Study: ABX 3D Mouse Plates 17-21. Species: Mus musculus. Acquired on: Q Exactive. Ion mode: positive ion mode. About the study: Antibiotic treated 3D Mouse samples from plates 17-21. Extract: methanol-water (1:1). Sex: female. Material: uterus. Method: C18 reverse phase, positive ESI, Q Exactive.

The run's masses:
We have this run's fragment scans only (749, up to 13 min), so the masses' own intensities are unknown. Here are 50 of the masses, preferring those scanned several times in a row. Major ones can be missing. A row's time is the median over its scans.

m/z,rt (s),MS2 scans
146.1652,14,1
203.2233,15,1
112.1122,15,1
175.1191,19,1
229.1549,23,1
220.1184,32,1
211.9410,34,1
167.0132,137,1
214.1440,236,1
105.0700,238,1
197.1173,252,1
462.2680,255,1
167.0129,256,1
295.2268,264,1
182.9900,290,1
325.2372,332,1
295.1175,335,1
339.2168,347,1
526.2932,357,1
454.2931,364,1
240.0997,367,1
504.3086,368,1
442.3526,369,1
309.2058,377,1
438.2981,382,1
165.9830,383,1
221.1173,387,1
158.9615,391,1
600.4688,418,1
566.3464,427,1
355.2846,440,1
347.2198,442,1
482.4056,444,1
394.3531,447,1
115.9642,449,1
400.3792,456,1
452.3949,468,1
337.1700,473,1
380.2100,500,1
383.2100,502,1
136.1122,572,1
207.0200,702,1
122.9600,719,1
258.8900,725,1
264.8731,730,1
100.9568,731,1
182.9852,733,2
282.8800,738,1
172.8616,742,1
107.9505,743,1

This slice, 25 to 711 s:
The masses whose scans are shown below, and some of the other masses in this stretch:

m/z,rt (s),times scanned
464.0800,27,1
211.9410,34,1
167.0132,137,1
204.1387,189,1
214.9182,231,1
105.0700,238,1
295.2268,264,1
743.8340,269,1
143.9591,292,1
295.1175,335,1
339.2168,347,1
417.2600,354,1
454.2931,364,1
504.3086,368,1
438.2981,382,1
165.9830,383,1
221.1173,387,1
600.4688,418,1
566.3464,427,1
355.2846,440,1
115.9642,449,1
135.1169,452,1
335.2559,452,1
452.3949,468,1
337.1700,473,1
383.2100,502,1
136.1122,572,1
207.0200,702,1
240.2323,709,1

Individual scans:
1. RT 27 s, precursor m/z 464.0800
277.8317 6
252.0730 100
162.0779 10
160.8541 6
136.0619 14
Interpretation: Fragments with one fitting formula: 162.0779 C7H8N5+, 136.0619 C5H6N5+. No confident formula. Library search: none.

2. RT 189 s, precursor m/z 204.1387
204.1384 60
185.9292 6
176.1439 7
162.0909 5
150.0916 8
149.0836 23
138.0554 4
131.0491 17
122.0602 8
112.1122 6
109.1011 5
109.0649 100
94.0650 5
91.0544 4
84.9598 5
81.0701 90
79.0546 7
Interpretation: Ion formula C13H18NO+; adduct and structure open.
Peak assignments: 79.0546 C6H7+; 81.0701 C6H9+; 91.0544 C7H7+; 94.0650 C6H8N+; 109.0649 C7H9O+ (C6H9N lost); 109.1011 C8H13+ (C5H5NO lost); 112.1122 C7H14N+ (C6H4O lost); 122.0602 C7H8NO+ (C6H10 lost); 131.0491 C9H7O+ (C4H11N lost); 149.0836 C9H11NO+•; 150.0916 C9H12NO+ (C4H6 lost); 162.0909 C10H12NO+ (C3H6 lost); 176.1439 C12H18N+ (CO lost); 204.1384 precursor

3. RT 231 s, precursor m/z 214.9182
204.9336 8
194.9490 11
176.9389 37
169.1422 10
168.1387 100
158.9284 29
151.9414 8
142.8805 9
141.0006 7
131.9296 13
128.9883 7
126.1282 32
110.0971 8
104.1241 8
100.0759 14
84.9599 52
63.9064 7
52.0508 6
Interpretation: Reads as inorganic or metal-containing ion. This scan alone may not settle the call.

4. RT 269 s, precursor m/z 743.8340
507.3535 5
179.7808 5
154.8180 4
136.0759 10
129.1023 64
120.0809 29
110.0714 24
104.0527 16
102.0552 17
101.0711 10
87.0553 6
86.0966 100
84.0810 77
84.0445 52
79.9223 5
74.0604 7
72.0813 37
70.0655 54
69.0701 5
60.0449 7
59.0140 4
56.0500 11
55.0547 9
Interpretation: Fragments with one fitting formula: 136.0759 C8H10NO+, 129.1023 C6H13N2O+, 120.0809 C8H10N+, 110.0714 C5H8N3+, 102.0552 C4H8NO2+, 101.0711 C4H9N2O+, 87.0553 C3H7N2O+, 86.0966 C5H12N+, 84.0810 C5H10N+, 84.0445 C4H6NO+, 74.0604 C3H8NO+, 72.0813 C4H10N+, 70.0655 C4H8N+, 69.0701 C5H9+, 60.0449 C2H6NO+, 56.0500 C3H6N+, 55.0547 C4H7+. No confident formula. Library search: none.

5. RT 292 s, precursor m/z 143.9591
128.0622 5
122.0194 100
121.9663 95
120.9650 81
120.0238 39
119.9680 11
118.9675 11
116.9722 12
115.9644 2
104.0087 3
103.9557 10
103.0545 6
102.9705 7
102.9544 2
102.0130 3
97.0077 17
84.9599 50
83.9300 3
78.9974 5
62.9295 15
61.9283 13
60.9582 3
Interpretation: Reads as inorganic or metal-containing ion.

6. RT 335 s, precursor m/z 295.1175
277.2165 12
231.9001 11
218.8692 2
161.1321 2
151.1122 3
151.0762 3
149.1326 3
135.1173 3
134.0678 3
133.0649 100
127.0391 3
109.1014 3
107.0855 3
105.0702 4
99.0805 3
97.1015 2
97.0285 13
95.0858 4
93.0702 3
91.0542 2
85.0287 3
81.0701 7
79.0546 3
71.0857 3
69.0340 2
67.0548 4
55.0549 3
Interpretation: Ion formula C15H19O6+; adduct and structure open.
Peak assignments: 81.0701 C6H9+; 95.0858 C7H11+; 97.0285 C5H5O2+; 133.0649 C9H9O+

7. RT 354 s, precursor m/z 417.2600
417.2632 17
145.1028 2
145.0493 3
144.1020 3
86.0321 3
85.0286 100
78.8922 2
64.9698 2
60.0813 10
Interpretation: C23H38NaO5+; most likely C23H38O5 as [M+Na]+. No structure assigned.
Peak assignments: 85.0286 C4H5O2+; 417.2632 precursor
Candidates for C23H38O5 [M+Na]+, with the chance of each: Gemeprost, CCCCC(C)(C)C(O)C=CC1C(O)CC(=O)C1CCCCC=CC(=O)OC, p=0.24; none of these, p=0.76

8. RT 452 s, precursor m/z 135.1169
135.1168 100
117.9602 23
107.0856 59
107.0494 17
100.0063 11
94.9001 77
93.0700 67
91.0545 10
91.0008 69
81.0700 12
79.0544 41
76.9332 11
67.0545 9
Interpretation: Ion formula C10H15+; adduct and structure open.

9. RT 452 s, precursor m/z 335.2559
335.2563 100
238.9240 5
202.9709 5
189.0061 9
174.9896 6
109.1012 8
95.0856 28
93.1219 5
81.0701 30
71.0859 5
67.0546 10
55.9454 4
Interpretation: Ion formula C19H36NaO3+; adduct and structure open. Another ion of the same compound would help confirm this.
Peak assignments: 67.0546 C5H7+; 71.0859 C5H11+; 81.0701 C6H9+; 95.0856 C7H11+; 109.1012 C8H13+; 335.2563 precursor

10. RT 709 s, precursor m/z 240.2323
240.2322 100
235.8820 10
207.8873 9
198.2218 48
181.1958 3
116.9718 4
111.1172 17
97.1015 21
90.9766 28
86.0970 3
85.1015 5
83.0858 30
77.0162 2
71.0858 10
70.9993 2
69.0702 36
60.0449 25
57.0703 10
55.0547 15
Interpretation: Ion formula C15H30NO+; adduct and structure open.
Peak assignments: 55.0547 C4H7+; 57.0703 C4H9+; 60.0449 C2H6NO+; 69.0702 C5H9+; 71.0858 C5H11+; 83.0858 C6H11+; 85.1015 C6H13+; 86.0970 C5H12N+; 97.1015 C7H13+; 111.1172 C8H15+; 181.1958 C13H25+ (C2H5NO lost); 198.2218 C13H28N+ (C2H2O lost); 240.2322 precursor

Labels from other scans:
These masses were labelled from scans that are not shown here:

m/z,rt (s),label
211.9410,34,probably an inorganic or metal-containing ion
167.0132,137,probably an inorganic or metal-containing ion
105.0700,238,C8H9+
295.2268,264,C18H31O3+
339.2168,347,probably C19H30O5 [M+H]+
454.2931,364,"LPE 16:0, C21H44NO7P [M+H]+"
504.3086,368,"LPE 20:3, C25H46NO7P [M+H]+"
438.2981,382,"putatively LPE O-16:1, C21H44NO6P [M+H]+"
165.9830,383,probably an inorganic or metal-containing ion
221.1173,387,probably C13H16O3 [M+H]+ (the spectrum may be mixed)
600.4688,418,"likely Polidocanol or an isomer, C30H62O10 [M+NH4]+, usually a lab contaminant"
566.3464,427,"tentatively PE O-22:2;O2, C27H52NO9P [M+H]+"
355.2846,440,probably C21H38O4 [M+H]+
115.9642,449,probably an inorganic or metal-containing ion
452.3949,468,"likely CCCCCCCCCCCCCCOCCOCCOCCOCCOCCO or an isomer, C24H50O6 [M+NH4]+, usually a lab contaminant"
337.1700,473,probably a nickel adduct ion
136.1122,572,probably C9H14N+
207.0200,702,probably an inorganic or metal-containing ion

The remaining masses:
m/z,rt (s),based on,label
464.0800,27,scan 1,not assigned
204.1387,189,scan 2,C13H18NO+
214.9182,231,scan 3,probably an inorganic or metal-containing ion
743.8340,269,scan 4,not assigned
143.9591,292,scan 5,probably an inorganic or metal-containing ion
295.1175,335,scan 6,C15H19O6+
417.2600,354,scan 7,probably C23H38O5 [M+Na]+
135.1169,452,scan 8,probably C10H15+
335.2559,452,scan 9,probably C19H36NaO3+
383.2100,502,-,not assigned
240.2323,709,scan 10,C15H30NO+